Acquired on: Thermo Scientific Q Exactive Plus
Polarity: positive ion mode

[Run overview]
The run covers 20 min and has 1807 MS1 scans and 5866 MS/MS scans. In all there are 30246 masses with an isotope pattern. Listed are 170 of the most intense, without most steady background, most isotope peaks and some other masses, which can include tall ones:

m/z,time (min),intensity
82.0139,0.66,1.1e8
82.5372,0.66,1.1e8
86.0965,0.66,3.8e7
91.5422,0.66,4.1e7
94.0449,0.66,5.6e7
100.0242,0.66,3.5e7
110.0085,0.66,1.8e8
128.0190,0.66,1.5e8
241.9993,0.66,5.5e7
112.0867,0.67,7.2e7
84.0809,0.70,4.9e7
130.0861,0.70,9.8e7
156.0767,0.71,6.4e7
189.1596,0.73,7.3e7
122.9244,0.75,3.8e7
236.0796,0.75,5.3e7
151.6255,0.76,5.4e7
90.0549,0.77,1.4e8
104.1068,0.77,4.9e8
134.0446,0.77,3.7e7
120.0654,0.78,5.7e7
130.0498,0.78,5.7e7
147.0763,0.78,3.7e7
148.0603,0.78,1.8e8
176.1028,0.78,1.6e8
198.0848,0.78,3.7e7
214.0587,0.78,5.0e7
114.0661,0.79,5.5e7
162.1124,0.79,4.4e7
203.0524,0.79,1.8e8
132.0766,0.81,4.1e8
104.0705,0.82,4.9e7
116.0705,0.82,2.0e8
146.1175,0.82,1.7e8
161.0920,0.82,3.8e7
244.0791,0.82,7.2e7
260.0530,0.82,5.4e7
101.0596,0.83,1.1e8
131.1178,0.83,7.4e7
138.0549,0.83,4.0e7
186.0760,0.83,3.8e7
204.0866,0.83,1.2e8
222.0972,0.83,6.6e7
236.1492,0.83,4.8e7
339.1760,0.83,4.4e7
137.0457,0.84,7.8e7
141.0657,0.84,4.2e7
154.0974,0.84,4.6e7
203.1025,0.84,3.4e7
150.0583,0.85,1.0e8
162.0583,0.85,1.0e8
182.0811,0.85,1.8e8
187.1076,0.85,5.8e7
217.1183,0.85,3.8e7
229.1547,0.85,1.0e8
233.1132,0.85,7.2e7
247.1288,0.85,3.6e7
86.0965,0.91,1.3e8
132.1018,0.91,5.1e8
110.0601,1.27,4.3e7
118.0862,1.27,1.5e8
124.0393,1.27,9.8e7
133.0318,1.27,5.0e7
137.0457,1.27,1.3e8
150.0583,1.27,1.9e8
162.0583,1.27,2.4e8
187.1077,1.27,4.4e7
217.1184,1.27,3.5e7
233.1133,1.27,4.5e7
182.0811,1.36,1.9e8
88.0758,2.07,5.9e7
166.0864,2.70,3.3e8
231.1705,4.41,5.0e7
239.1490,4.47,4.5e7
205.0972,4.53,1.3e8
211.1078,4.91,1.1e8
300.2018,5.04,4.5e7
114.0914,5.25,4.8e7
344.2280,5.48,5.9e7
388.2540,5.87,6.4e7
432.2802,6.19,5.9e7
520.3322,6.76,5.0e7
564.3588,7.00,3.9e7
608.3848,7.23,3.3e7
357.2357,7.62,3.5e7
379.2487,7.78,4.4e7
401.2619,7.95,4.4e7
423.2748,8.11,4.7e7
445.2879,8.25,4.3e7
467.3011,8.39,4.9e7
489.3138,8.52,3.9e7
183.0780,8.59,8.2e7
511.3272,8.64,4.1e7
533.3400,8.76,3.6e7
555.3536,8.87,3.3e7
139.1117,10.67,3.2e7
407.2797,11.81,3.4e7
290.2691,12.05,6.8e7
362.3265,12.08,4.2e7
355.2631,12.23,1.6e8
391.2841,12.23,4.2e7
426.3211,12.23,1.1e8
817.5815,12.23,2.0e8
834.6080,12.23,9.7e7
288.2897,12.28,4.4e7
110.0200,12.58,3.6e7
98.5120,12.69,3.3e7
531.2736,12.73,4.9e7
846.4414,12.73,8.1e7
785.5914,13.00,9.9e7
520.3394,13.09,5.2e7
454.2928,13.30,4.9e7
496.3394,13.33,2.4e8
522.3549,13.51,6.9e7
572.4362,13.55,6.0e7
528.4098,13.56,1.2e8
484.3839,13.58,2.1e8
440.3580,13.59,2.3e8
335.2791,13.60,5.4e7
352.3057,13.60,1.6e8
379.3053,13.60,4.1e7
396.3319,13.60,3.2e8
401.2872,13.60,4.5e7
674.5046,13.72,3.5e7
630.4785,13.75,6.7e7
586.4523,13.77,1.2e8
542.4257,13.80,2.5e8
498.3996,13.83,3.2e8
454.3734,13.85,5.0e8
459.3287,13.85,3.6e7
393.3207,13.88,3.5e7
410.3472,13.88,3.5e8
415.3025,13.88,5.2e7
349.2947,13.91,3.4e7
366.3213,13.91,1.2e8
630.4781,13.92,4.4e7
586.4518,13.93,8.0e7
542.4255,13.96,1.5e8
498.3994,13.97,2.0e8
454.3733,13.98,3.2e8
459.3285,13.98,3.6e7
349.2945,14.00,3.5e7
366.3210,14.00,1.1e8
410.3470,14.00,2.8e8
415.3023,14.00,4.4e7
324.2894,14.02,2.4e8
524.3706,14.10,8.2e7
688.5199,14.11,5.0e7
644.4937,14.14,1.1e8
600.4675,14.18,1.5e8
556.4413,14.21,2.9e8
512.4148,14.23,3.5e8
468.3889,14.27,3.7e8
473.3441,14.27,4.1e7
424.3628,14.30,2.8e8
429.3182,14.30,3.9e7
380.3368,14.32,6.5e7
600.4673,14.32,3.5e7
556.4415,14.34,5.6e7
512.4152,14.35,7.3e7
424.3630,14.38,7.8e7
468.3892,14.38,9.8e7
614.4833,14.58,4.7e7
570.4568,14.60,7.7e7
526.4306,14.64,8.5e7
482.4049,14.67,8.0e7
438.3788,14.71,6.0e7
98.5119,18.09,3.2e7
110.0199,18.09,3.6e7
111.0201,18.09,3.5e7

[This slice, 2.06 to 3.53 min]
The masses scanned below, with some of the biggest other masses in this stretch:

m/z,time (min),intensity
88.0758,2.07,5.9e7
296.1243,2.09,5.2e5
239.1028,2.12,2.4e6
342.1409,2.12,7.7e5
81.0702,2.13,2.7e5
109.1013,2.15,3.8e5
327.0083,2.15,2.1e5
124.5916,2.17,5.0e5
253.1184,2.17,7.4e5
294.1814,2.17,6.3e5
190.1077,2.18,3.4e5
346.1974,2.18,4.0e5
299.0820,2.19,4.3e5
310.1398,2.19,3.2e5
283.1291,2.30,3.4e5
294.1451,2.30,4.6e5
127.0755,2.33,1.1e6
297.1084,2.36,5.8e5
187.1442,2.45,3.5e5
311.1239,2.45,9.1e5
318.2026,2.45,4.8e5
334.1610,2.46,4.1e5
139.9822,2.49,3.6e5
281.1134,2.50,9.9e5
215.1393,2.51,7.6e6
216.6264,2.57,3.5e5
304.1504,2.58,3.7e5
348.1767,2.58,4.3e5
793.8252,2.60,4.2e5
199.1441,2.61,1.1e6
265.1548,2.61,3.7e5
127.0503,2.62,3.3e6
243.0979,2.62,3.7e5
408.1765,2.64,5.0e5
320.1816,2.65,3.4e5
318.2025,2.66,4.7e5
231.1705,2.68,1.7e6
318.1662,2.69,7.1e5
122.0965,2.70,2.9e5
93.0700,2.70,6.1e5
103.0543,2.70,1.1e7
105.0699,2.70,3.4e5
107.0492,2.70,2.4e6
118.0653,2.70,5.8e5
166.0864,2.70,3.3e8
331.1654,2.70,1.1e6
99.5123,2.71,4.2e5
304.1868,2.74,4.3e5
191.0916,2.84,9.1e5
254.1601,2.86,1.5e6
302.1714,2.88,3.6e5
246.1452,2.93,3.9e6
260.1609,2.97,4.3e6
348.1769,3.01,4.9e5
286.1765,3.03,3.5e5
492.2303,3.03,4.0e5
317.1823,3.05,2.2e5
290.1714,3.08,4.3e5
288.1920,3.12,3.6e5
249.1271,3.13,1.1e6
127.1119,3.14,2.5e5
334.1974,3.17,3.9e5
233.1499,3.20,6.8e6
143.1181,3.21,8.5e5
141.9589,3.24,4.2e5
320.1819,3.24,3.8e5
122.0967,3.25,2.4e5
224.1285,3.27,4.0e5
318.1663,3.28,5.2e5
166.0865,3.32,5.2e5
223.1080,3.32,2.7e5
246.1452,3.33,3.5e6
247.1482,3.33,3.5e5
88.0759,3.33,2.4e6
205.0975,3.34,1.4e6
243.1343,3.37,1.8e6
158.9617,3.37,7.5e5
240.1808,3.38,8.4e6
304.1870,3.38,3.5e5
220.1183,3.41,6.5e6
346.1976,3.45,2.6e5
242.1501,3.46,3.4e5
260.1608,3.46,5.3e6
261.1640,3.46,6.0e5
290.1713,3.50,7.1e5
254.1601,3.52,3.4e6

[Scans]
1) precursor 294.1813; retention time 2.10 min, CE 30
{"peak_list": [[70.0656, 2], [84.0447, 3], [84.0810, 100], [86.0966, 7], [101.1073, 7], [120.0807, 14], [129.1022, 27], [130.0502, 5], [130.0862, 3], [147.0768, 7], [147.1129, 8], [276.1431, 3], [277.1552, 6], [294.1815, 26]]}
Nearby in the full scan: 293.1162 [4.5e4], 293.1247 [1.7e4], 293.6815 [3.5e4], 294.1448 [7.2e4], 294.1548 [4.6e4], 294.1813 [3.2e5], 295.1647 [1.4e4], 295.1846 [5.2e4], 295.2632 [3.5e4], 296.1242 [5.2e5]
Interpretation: [M+H]+ of C15H23N3O3; a weak lead is Lysylphenylalanine, NCCCCC(N)C(=O)NC(Cc1ccccc1)C(=O)O or something close to it. Likely class: Carboxylic acids and derivatives.
Annotated peaks:
294.1815 C15H24N3O3+ precursor
277.1552 C15H21N2O3+ (loss of NH3)
147.1129 C6H15N2O2+
147.0768 C5H11N2O3+
130.0502 C5H8NO3+
129.1022 C6H13N2O+
120.0807 C8H10N+
101.1073 C5H13N2+
86.0966 C5H12N+
84.0810 C5H10N+

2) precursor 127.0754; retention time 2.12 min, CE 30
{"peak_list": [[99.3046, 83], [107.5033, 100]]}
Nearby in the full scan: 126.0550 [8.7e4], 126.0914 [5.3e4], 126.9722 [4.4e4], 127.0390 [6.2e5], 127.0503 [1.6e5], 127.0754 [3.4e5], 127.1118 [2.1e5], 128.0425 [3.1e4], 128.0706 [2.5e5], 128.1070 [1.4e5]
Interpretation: Tentative composition C7H11O2+. Possibly formed in the source. Much of the strong signal is not assigned to this ion. The spectrum may be mixed.

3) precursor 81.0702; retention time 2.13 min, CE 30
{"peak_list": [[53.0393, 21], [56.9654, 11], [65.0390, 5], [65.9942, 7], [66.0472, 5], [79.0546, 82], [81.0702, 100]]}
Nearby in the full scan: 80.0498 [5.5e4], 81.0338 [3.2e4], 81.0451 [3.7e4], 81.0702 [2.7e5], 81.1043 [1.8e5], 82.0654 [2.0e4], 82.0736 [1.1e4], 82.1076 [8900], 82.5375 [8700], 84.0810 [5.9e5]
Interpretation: Tentative composition C6H9+. Possibly formed in the source.

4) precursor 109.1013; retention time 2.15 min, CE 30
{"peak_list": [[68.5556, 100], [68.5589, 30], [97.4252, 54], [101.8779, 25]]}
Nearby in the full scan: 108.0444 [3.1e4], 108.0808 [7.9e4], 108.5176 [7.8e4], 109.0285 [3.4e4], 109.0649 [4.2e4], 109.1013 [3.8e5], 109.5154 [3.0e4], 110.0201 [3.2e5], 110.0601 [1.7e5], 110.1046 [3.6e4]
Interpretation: Composition C8H13+; not identified further. Possibly formed in the source. Much of the strong signal is not assigned to this ion.

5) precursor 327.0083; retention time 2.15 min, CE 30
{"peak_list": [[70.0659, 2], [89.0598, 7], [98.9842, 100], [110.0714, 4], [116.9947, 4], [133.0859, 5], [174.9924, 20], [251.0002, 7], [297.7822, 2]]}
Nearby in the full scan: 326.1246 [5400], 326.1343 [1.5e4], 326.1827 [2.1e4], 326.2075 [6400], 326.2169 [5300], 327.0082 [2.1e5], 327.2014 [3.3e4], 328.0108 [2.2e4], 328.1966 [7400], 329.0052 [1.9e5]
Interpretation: Tentative composition C9H19Cl3O4P+.
Ranked candidates for C9H18Cl3O4P [M+H]+:
19% Tris(2-chloropropyl) phosphate, CC(Cl)COP(=O)(OCC(C)Cl)OCC(C)Cl
17% Tris(1-chloro-2-propyl)phosphate, CC(CCl)OP(=O)(OC(C)CCl)OC(C)CCl
6% bis(1-chloropropan-2-yl) 2-chloropropyl phosphate, CC(Cl)COP(=O)(OC(C)CCl)OC(C)CCl
4% 1-chloropropan-2-yl bis(2-chloropropyl) phosphate, CC(Cl)COP(=O)(OCC(C)Cl)OC(C)CCl
4% Tris(3-chloropropyl) phosphate, O=P(OCCCCl)(OCCCCl)OCCCCl
50% none of these

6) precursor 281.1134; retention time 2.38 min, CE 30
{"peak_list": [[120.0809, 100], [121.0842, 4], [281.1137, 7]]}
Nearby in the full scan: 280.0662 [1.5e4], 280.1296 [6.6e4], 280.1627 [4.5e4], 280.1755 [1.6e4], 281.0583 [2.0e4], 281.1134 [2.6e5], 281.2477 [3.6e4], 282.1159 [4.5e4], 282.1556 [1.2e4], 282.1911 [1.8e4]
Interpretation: [M+H]+ of C13H16N2O5; a weak lead is H-phe-asp-oh, NC(Cc1ccccc1)C(=O)NC(CC(=O)O)C(=O)O or something close to it. Likely class: Carboxylic acids and derivatives.
Annotated peaks:
281.1137 C13H17N2O5+ precursor
120.0809 C8H10N+

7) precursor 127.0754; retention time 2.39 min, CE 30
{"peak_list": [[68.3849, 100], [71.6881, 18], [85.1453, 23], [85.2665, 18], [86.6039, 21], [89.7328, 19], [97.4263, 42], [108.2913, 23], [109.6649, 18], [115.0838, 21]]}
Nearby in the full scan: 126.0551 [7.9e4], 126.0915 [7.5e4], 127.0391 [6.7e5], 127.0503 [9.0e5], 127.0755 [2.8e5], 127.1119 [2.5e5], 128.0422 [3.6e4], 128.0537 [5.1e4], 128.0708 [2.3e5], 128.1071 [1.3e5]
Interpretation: Tentative composition C7H11O2+. Possibly formed in the source. Much of the strong signal is not assigned to this ion. The spectrum may be mixed.

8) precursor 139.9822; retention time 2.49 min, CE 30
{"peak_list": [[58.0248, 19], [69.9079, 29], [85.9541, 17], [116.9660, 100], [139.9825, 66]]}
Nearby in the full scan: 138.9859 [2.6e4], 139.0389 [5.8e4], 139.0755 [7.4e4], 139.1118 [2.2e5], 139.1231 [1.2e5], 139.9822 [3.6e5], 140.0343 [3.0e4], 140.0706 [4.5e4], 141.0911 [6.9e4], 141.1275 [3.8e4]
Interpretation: Likely inorganic or metal-containing ion.

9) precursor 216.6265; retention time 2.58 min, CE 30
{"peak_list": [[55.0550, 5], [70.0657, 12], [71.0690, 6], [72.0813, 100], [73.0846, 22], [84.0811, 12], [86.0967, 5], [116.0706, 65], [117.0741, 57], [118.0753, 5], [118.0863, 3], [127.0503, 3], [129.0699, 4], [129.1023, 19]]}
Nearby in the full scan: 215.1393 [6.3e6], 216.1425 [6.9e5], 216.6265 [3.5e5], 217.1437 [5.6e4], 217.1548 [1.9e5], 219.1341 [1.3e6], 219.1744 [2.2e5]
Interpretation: No confident formula. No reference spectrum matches. The spectrum may be mixed.

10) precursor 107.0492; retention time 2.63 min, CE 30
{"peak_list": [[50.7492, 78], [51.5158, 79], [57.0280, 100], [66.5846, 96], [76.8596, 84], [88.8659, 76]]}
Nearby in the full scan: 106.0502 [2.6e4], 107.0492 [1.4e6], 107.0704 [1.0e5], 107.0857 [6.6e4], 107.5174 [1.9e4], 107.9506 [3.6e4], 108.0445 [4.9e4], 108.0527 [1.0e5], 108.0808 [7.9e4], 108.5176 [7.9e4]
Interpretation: Composition C7H7O+; not identified further. Possibly formed in the source. Much of the strong signal is not assigned to this ion.

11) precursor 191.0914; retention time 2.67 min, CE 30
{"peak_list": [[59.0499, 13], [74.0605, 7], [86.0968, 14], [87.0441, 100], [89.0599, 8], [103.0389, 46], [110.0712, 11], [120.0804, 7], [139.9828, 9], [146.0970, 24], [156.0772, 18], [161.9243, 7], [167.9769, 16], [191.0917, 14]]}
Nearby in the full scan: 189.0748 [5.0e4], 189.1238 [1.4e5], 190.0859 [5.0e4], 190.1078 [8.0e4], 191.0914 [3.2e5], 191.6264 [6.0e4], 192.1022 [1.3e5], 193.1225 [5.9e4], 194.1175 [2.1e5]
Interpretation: Losses from the precursor: C5H8O4 to 59.0499. Low-mass fragments fit 120.0804 C8H10N+, 110.0712 C5H8N3+, 103.0389 C4H7O3+, 89.0599 C4H9O2+, 87.0441 C4H7O2+, 86.0968 C5H12N+, 74.0605 C3H8NO+. No confident formula. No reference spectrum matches.

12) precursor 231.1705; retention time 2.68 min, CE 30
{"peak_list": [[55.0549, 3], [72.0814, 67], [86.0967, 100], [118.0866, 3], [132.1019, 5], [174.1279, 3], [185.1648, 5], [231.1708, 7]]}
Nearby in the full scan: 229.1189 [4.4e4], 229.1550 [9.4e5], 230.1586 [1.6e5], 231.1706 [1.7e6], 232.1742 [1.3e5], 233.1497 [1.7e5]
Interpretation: [M+H]+ of C11H22N2O3; a weak lead is ValylIsoleucine, CCC(C)C(NC(=O)C(N)C(C)C)C(=O)O or something close to it. Likely class: Carboxylic acids and derivatives.
Annotated peaks:
231.1708 C11H23N2O3+ precursor
185.1648 C10H21N2O+ (loss of CH2O2)
132.1019 C6H14NO2+ (loss of C5H9NO)
86.0967 C5H12N+
72.0814 C4H10N+

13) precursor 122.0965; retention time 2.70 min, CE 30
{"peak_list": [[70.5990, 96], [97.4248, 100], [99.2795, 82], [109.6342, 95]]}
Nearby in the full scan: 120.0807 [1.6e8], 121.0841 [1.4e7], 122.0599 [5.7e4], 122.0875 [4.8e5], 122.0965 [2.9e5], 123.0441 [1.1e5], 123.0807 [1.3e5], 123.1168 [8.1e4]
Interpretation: Tentative composition C8H12N+. This scan alone may not settle the call. Much of the strong signal is not assigned to this ion. The spectrum may be mixed.

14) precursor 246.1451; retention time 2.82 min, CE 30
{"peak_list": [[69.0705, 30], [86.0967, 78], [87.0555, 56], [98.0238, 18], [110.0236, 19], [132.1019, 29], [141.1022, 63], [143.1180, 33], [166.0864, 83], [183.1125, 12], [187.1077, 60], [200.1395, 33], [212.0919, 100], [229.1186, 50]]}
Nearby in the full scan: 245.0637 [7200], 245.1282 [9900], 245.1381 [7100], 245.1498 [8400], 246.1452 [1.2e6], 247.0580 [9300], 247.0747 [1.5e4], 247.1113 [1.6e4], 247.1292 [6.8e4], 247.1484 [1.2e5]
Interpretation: Ion C10H20N3O4+, likely [M+H]+ of C10H19N3O4; structure open. Likely class: Carboxylic acids and derivatives.
Ranked candidates for C10H19N3O4 [M+H]+:
18% Asparaginyl-Isoleucine, CCC(C)C(NC(=O)C(N)CC(N)=O)C(=O)O
4% Asn-Leu, CC(C)CC(NC(=O)C(N)CC(N)=O)C(=O)O
78% none of these
Annotated peaks:
229.1186 C10H17N2O4+ (loss of NH3)
200.1395 C9H18N3O2+ (loss of CH2O2)
187.1077 C8H15N2O3+ (loss of C2H5NO)
183.1125 C9H15N2O2+ (loss of CH5NO2)
166.0864 C9H12NO2+
143.1180 C7H15N2O+
141.1022 C7H13N2O+
132.1019 C6H14NO2+
110.0236 C5H4NO2+
98.0238 C4H4NO2+
87.0555 C3H7N2O+
86.0967 C5H12N+
69.0705 C5H9+

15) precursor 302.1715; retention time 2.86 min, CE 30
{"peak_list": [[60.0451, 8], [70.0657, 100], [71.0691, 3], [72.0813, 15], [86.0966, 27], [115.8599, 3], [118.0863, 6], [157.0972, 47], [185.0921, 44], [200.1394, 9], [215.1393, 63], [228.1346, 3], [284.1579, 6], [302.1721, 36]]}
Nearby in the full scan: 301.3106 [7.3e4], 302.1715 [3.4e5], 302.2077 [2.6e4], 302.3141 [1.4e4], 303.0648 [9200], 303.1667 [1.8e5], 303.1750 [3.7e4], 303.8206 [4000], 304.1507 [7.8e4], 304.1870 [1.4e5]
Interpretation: [M+H]+ of C13H23N3O5; probably Ser-Pro-Val, CC(C)C(NC(=O)C1CCCN1C(=O)C(N)CO)C(=O)O or a near isomer. Likely class: Carboxylic acids and derivatives.
Annotated peaks:
302.1721 C13H24N3O5+ precursor
215.1393 C10H19N2O3+ (loss of C3H5NO2)
200.1394 C9H18N3O2+
185.0921 C8H13N2O3+
157.0972 C7H13N2O2+
118.0863 C5H12NO2+
86.0966 C5H12N+
72.0813 C4H10N+
70.0657 C4H8N+
60.0451 C2H6NO+

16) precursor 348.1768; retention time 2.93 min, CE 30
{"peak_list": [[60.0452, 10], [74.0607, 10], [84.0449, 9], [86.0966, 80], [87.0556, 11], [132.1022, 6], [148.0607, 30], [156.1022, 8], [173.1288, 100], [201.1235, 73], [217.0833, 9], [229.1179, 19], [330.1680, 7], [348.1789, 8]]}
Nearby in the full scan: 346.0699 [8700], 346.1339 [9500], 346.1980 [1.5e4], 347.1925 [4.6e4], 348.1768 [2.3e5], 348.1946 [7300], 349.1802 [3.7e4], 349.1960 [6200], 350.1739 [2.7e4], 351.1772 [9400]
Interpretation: Ion C14H26N3O7+, likely [M+H]+ of C14H25N3O7; structure open. Likely class: Polypeptides.
Ranked candidates for C14H25N3O7 [M+H]+:
17% Leu-Ser-Glu, CC(C)CC(N)C(=O)NC(CO)C(=O)NC(CCC(=O)O)C(=O)O
83% none of these
Annotated peaks:
348.1789 C14H26N3O7+ precursor
229.1179 C10H17N2O4+
201.1235 C9H17N2O3+
173.1288 C8H17N2O2+
156.1022 C8H14NO2+
148.0607 C5H10NO4+
132.1022 C6H14NO2+
87.0556 C3H7N2O+
86.0966 C5H12N+
84.0449 C4H6NO+
74.0607 C3H8NO+
60.0452 C2H6NO+

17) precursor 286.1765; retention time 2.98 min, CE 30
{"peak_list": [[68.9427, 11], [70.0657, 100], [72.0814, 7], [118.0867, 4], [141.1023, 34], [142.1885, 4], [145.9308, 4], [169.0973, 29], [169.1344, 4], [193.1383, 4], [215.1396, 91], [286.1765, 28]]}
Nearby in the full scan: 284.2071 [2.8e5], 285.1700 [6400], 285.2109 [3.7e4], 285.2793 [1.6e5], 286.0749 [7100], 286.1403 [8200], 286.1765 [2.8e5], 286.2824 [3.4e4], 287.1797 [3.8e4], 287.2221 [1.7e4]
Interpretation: [M+H]+ of C13H23N3O4; a weak lead is Ala-Pro-Val, CC(N)C(=O)N1CCCC1C(=O)NC(C(=O)O)C(C)C or something close to it. Likely class: Carboxylic acids and derivatives.
Annotated peaks:
286.1765 C13H24N3O4+ precursor
215.1396 C10H19N2O3+ (loss of C3H5NO)
169.1344 C9H17N2O+
169.0973 C8H13N2O2+
141.1023 C7H13N2O+
118.0867 C5H12NO2+
72.0814 C4H10N+
70.0657 C4H8N+

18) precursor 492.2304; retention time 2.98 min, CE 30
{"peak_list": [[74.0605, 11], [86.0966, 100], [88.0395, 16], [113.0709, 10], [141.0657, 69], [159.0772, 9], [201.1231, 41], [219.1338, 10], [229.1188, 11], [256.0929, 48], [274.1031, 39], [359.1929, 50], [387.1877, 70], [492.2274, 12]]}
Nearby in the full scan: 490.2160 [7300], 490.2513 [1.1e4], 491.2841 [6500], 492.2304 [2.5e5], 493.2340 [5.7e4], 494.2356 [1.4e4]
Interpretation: Candidate ion formulas, none certain: C19H34N5O10+, score 0.71. Top candidate: [M+H]+ of C19H33N5O10. If C19H34N5O10+: fragments: 387.1877 C16H27N4O7+, 359.1929 C15H27N4O6+, 274.1031 C10H16N3O6+, 256.0929 C10H14N3O5+, 229.1188 C10H17N2O4+, 219.1338 C9H19N2O4+, 201.1231 C9H17N2O3+, 159.0772 C6H11N2O3+, 141.0657 C6H9N2O2+, 113.0709 C5H9N2O+, 88.0395 C3H6NO2+, 86.0966 C5H12N+, 74.0605 C3H8NO+. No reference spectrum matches.

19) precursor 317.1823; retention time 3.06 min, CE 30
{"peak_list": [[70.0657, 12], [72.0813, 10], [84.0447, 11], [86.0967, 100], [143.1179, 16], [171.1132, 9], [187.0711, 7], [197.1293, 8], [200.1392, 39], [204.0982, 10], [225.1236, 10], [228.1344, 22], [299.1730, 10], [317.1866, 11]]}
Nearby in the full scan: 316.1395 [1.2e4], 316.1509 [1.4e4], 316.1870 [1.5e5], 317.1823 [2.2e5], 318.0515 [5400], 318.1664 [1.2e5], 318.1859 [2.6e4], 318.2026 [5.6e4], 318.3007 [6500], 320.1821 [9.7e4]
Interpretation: [M+H]+ of C13H24N4O5; a weak lead is Ile-Asn-Ala, CCC(C)C(N)C(=O)NC(CC(N)=O)C(=O)NC(C)C(=O)O or something close to it.
Ranked candidates for C13H24N4O5 [M+H]+:
39% Ile-Asn-Ala, CCC(C)C(N)C(=O)NC(CC(N)=O)C(=O)NC(C)C(=O)O
4% Leu-Asn-Ala, CC(C)CC(N)C(=O)NC(CC(N)=O)C(=O)NC(C)C(=O)O
57% none of these
Annotated peaks:
228.1344 C10H18N3O3+ (loss of C3H7NO2)
225.1236 C11H17N2O3+ (loss of C2H8N2O2)
204.0982 C7H14N3O4+
200.1392 C9H18N3O2+
197.1293 C10H17N2O2+
187.0711 C7H11N2O4+
171.1132 C8H15N2O2+
143.1179 C7H15N2O+
86.0967 C5H12N+
84.0447 C4H6NO+
72.0813 C4H10N+
70.0657 C4H8N+

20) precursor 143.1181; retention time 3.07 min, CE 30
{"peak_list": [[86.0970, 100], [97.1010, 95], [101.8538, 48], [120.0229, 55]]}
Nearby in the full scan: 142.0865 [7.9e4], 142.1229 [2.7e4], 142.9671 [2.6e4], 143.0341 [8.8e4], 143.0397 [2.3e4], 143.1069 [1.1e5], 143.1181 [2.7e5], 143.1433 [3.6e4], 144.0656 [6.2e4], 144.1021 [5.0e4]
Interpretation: Composition C7H15N2O+; not identified further. The spectrum may be mixed.

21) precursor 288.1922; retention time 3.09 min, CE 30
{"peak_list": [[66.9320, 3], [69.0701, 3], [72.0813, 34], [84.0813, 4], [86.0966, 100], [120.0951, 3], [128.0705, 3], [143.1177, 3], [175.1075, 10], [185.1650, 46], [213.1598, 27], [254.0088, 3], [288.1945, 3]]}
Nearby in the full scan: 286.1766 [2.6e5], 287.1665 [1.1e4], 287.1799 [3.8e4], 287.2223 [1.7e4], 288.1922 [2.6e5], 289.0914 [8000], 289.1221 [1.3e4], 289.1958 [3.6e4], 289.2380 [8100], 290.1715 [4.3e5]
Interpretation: [M+H]+ of C13H25N3O4; a weak lead is Ile-Val-Gly, CCC(C)C(N)C(=O)NC(C(=O)NCC(=O)O)C(C)C or something close to it. Likely class: Polypeptides.
Ranked candidates for C13H25N3O4 [M+H]+:
25% Ile-Val-Gly, CCC(C)C(N)C(=O)NC(C(=O)NCC(=O)O)C(C)C
4% Val-Ile-Gly, CCC(C)C(NC(=O)C(N)C(C)C)C(=O)NCC(=O)O
71% none of these
Annotated peaks:
288.1945 C13H26N3O4+ precursor
213.1598 C11H21N2O2+ (loss of C2H5NO2)
185.1650 C10H21N2O+
175.1075 C7H15N2O3+
86.0966 C5H12N+
72.0813 C4H10N+

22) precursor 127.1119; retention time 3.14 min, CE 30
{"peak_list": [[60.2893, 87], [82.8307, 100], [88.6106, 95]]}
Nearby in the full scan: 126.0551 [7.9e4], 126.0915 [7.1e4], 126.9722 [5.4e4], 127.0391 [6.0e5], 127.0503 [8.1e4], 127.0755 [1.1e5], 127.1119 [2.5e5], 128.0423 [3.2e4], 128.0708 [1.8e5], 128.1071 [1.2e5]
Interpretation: Tentative composition C8H15O+. This scan alone may not settle the call. Much of the strong signal is not assigned to this ion. The spectrum may be mixed.

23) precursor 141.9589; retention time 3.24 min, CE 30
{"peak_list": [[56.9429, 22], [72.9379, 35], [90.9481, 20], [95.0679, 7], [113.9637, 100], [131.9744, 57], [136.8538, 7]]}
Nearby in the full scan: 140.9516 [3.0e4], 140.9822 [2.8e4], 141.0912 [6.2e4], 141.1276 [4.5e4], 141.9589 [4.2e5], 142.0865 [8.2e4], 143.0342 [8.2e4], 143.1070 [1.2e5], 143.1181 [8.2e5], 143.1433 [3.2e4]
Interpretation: Likely inorganic or metal-containing ion.

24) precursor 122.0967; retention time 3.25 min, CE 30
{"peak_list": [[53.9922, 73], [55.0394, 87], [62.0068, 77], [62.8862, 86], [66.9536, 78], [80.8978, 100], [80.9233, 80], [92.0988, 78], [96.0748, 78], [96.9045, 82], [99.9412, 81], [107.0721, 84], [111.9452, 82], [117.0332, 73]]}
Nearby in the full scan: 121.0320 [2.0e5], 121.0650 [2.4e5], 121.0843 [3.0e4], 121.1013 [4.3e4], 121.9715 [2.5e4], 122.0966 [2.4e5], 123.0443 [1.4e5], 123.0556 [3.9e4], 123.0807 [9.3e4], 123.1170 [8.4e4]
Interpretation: Composition C8H12N+; not identified further. Possibly formed in the source. Much of the strong signal is not assigned to this ion.

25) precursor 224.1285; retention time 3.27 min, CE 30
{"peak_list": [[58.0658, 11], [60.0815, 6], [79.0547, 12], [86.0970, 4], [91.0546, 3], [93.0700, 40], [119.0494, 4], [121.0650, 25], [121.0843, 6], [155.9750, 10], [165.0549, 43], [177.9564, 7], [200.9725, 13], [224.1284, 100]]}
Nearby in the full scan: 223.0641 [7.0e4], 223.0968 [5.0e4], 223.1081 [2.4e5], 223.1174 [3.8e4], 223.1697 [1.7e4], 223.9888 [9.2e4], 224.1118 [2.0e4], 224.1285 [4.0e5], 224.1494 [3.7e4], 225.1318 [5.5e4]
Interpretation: Composition C12H18NO3+; not identified further.
Annotated peaks:
224.1284 C12H18NO3+ precursor
165.0549 C9H9O3+ (loss of C3H9N)
121.0650 C8H9O+
119.0494 C8H7O+
93.0700 C7H9+
91.0546 C7H7+
86.0970 C5H12N+
79.0547 C6H7+
60.0815 C3H10N+
58.0658 C3H8N+

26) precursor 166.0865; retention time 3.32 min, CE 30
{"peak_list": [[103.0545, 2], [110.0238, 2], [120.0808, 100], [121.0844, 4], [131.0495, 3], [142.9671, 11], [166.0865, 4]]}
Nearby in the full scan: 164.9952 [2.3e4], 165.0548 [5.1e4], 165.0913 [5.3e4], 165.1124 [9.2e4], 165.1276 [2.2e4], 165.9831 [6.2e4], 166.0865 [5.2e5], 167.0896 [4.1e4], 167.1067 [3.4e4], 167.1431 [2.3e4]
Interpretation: Composition C9H12NO2+; not identified further. Likely class: Carboxylic acids and derivatives. Possibly formed in the source.
Annotated peaks:
166.0865 C9H12NO2+ precursor
120.0808 C8H10N+ (loss of CH2O2)

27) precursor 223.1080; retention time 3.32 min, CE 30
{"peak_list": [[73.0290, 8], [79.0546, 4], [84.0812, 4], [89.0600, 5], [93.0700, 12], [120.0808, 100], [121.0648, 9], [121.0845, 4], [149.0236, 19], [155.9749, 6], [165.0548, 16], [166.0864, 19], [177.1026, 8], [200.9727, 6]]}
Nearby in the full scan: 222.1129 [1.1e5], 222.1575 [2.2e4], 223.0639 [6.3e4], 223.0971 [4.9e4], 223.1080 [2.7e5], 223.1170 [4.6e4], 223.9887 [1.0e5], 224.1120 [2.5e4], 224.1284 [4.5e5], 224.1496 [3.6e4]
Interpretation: [M+H]+ of C11H14N2O3. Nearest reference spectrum Glycyl-L-phenylalanine, NCC(=O)NC(Cc1ccccc1)C(=O)O; the fit is partial, so an isomer is as likely. Class: Carboxylic acids and derivatives.
Annotated peaks:
177.1026 C10H13N2O+ (loss of CH2O2)
166.0864 C9H12NO2+ (loss of C2H3NO)
165.0548 C9H9O3+ (loss of C2H6N2)
121.0648 C8H9O+
120.0808 C8H10N+
93.0700 C7H9+
84.0812 C5H10N+
79.0546 C6H7+

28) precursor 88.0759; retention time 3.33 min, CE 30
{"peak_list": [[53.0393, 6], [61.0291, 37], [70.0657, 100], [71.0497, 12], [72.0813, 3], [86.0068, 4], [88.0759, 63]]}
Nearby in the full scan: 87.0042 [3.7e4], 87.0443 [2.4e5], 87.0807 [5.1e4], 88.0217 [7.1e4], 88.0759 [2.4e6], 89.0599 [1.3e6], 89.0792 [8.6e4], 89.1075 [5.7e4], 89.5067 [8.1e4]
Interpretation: Ion C4H10NO+, likely [M+H]+ of C4H9NO; structure open.
Ranked candidates for C4H9NO [M+H]+:
13% 3-iminobutan-2-ol, CC(=N)C(C)O
8% 4-iminobutan-2-ol, CC(O)CC=N
5% 4-iminobutan-1-ol, N=CCCCO
74% none of these
Annotated peaks:
88.0759 C4H10NO+ precursor
71.0497 C4H7O+ (loss of NH3)
70.0657 C4H8N+ (loss of H2O)
53.0393 C4H5+ (loss of H2O + NH3)

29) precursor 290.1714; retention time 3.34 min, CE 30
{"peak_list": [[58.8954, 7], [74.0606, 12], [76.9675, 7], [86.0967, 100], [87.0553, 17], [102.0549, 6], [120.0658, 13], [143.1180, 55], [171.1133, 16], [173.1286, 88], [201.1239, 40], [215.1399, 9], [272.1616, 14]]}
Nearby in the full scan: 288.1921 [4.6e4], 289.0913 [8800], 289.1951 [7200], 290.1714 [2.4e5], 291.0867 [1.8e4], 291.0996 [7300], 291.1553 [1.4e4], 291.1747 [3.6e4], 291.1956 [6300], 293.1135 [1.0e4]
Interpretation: Ion C12H24N3O5+, likely [M+H]+ of C12H23N3O5; structure open. Likely class: Carboxylic acids and derivatives.
Ranked candidates for C12H23N3O5 [M+H]+:
8% Leu-Ser-Ala, CC(C)CC(N)C(=O)NC(CO)C(=O)NC(C)C(=O)O
7% Ser-Leu-Ala, CC(C)CC(NC(=O)C(N)CO)C(=O)NC(C)C(=O)O
6% Gly-Leu-Thr, CC(C)CC(NC(=O)CN)C(=O)NC(C(=O)O)C(C)O
79% none of these
Annotated peaks:
272.1616 C12H22N3O4+ (loss of H2O)
215.1399 C10H19N2O3+ (loss of C2H5NO2)
201.1239 C9H17N2O3+ (loss of C3H7NO2)
173.1286 C8H17N2O2+
171.1133 C8H15N2O2+
143.1180 C7H15N2O+
120.0658 C4H10NO3+
102.0549 C4H8NO2+
87.0553 C3H7N2O+
86.0967 C5H12N+
74.0606 C3H8NO+

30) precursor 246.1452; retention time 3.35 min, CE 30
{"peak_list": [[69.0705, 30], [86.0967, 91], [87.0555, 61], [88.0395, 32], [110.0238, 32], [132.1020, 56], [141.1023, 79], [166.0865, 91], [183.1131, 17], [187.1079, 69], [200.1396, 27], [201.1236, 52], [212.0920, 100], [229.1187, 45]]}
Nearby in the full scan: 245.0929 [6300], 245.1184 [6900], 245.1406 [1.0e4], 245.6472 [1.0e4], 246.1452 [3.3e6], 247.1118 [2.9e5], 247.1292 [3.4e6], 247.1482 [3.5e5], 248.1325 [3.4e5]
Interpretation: Ion C10H20N3O4+, likely [M+H]+ of C10H19N3O4; structure open. Likely class: Carboxylic acids and derivatives.
Ranked candidates for C10H19N3O4 [M+H]+:
18% Asparaginyl-Isoleucine, CCC(C)C(NC(=O)C(N)CC(N)=O)C(=O)O
4% Asn-Leu, CC(C)CC(NC(=O)C(N)CC(N)=O)C(=O)O
78% none of these
Annotated peaks:
229.1187 C10H17N2O4+ (loss of NH3)
201.1236 C9H17N2O3+ (loss of CH3NO)
200.1396 C9H18N3O2+ (loss of CH2O2)
187.1079 C8H15N2O3+ (loss of C2H5NO)
183.1131 C9H15N2O2+ (loss of CH5NO2)
166.0865 C9H12NO2+
141.1023 C7H13N2O+
132.1020 C6H14NO2+
110.0238 C5H4NO2+
88.0395 C3H6NO2+
87.0555 C3H7N2O+
86.0967 C5H12N+
69.0705 C5H9+

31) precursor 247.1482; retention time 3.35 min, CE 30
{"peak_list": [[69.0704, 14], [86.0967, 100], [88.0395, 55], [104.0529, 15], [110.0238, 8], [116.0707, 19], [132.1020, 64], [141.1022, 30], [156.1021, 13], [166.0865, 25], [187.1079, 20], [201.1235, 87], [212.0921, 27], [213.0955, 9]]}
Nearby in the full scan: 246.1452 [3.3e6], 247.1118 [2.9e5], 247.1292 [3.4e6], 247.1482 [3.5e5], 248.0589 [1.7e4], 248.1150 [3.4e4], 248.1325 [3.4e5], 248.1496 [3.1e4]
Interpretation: Ion C10H20N3O4+, likely [M+H]+ of C10H19N3O4; structure open. Likely class: Carboxylic acids and derivatives. The selected precursor is its M+1 isotope peak. The spectrum may be mixed.

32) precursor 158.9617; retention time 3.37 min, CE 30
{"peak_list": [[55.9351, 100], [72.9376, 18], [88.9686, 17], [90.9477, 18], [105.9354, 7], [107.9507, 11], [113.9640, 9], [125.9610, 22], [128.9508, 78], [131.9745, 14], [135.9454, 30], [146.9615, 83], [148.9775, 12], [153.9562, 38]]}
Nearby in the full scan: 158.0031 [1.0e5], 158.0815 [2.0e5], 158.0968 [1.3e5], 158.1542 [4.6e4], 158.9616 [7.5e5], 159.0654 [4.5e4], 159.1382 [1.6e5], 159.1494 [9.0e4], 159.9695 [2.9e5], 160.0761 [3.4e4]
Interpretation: Likely salt cluster ion.

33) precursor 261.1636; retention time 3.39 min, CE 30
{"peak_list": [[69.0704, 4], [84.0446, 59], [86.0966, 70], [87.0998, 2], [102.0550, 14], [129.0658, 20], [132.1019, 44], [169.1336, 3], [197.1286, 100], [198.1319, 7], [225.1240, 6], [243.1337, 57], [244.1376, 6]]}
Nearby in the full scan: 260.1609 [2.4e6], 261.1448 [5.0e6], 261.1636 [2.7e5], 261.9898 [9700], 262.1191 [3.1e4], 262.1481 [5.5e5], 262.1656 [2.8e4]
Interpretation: Ion C11H22N3O4+, likely [M+H]+ of C11H21N3O4; structure open. Likely class: Carboxylic acids and derivatives. The selected precursor is its M+1 isotope peak. The spectrum may be mixed.

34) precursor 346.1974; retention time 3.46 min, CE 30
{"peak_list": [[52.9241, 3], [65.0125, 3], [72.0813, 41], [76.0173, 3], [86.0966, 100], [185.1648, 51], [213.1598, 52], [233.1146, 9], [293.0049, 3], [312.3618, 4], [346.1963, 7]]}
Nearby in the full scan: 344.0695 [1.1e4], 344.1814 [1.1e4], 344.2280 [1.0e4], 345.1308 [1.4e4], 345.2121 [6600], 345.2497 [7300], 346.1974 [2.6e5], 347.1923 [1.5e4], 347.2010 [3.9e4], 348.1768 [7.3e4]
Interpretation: Ion C15H28N3O6+, likely [M+H]+ of C15H27N3O6; structure open. Likely class: Polypeptides.
Annotated peaks:
346.1963 C15H28N3O6+ precursor
213.1598 C11H21N2O2+
185.1648 C10H21N2O+
86.0966 C5H12N+
72.0813 C4H10N+

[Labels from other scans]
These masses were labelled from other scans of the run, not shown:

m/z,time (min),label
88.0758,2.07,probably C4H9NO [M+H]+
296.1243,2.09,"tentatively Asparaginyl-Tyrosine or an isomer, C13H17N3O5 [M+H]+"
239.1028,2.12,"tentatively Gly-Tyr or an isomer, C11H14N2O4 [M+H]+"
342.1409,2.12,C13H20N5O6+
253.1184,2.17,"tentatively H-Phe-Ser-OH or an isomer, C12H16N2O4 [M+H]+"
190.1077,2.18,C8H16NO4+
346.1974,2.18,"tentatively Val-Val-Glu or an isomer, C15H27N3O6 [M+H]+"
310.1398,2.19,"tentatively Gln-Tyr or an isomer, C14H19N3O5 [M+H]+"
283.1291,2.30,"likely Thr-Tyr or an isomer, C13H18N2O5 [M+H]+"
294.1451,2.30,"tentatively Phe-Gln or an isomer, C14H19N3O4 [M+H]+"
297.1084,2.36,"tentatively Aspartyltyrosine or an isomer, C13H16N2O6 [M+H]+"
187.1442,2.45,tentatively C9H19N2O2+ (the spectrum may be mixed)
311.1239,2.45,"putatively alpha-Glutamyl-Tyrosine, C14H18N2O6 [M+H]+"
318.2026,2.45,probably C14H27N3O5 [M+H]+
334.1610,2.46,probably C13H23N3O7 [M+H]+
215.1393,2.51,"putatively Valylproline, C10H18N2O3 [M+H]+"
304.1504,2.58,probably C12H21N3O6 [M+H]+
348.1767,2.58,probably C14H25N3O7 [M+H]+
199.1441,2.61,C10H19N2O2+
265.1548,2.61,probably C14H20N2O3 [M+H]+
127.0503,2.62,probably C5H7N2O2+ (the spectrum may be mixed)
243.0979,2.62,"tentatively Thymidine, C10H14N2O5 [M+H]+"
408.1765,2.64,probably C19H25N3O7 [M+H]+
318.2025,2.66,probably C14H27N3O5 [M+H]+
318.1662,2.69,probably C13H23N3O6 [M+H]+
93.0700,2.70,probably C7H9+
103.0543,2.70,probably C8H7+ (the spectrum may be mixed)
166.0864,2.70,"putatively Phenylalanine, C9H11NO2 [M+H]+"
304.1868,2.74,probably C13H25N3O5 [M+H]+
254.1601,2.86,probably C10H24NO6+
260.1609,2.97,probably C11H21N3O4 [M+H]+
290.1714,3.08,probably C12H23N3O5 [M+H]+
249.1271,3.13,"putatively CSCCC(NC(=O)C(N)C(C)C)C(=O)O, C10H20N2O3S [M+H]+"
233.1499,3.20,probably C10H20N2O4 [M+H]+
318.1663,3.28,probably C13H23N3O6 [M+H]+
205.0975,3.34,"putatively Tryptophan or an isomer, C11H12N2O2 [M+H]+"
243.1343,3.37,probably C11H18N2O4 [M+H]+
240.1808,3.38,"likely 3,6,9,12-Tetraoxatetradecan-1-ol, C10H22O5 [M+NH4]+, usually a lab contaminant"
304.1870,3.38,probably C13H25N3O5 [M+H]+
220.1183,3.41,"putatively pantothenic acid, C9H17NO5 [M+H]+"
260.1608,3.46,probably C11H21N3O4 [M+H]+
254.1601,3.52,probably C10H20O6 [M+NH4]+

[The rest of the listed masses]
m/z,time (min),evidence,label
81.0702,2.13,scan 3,tentatively C6H9+
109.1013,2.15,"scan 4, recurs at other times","probably C8H13+ (the spectrum may be mixed) (perhaps background, or a peak's tail)"
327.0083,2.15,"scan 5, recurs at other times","tentatively C9H19Cl3O4P+ (perhaps background, or a peak's tail)"
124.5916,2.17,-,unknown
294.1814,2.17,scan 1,"tentatively Lysylphenylalanine or an isomer, C15H23N3O3 [M+H]+"
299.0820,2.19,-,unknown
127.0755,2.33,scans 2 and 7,tentatively C7H11O2+ (the spectrum may be mixed)
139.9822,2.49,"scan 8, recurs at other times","probably an inorganic or metal-containing ion (perhaps background, or a peak's tail)"
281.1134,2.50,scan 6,"tentatively H-phe-asp-oh or an isomer, C13H16N2O5 [M+H]+"
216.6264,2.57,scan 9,unknown
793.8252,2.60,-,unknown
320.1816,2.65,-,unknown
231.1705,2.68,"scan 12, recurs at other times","tentatively ValylIsoleucine or an isomer, C11H22N2O3 [M+H]+ (perhaps background, or a peak's tail)"
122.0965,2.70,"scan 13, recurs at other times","tentatively C8H12N+ (the spectrum may be mixed) (perhaps background, or a peak's tail)"
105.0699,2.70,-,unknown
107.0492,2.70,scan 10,probably C7H7O+ (the spectrum may be mixed)
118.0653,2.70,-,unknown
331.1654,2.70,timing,probably [2M+H]+ of the molecule that gives 166.0864 (putatively Phenylalanine)
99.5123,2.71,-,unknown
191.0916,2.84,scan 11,unknown
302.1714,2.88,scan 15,"likely Ser-Pro-Val or an isomer, C13H23N3O5 [M+H]+"
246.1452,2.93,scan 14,probably C10H19N3O4 [M+H]+
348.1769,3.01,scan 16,probably C14H25N3O7 [M+H]+
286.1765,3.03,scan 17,"tentatively Ala-Pro-Val or an isomer, C13H23N3O4 [M+H]+"
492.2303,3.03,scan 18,unknown
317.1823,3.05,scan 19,"tentatively Ile-Asn-Ala or an isomer, C13H24N4O5 [M+H]+"
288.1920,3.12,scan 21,"tentatively Ile-Val-Gly or an isomer, C13H25N3O4 [M+H]+"
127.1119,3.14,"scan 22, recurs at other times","tentatively C8H15O+ (the spectrum may be mixed) (perhaps background, or a peak's tail)"
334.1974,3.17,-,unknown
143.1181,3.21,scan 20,probably C7H15N2O+ (the spectrum may be mixed)
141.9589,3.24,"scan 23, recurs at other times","probably an inorganic or metal-containing ion (perhaps background, or a peak's tail)"
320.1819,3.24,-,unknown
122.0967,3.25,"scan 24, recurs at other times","probably C8H12N+ (the spectrum may be mixed) (perhaps background, or a peak's tail)"
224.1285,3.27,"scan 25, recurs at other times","C12H18NO3+ (perhaps background, or a peak's tail)"
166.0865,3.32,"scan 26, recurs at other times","C9H12NO2+ (perhaps background, or a peak's tail)"
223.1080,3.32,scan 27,"tentatively Glycyl-L-phenylalanine or an isomer, C11H14N2O3 [M+H]+"
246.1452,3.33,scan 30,probably C10H19N3O4 [M+H]+
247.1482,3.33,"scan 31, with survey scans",probably an isotope peak of 246.1452
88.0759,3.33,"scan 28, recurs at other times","probably C4H9NO [M+H]+ (perhaps background, or a peak's tail)"
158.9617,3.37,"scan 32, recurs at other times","probably a salt cluster ion (perhaps background, or a peak's tail)"
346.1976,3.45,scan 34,probably C15H27N3O6 [M+H]+
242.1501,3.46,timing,probably [M+H-H2O]+ of the molecule that gives 260.1608 (C11H21N3O4)
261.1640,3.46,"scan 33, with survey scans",probably an isotope peak of 260.1608
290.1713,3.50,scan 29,probably C12H23N3O5 [M+H]+

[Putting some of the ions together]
- At 2.70 min, 2 masses probably come from one molecule, putatively Phenylalanine (C9H11NO2): 166.0864 [M+H]+ and 331.1654 [2M+H]+.
- At 3.46 min, 2 masses probably come from one molecule, C11H21N3O4: 260.1608 [M+H]+ and 242.1501 [M+H-H2O]+.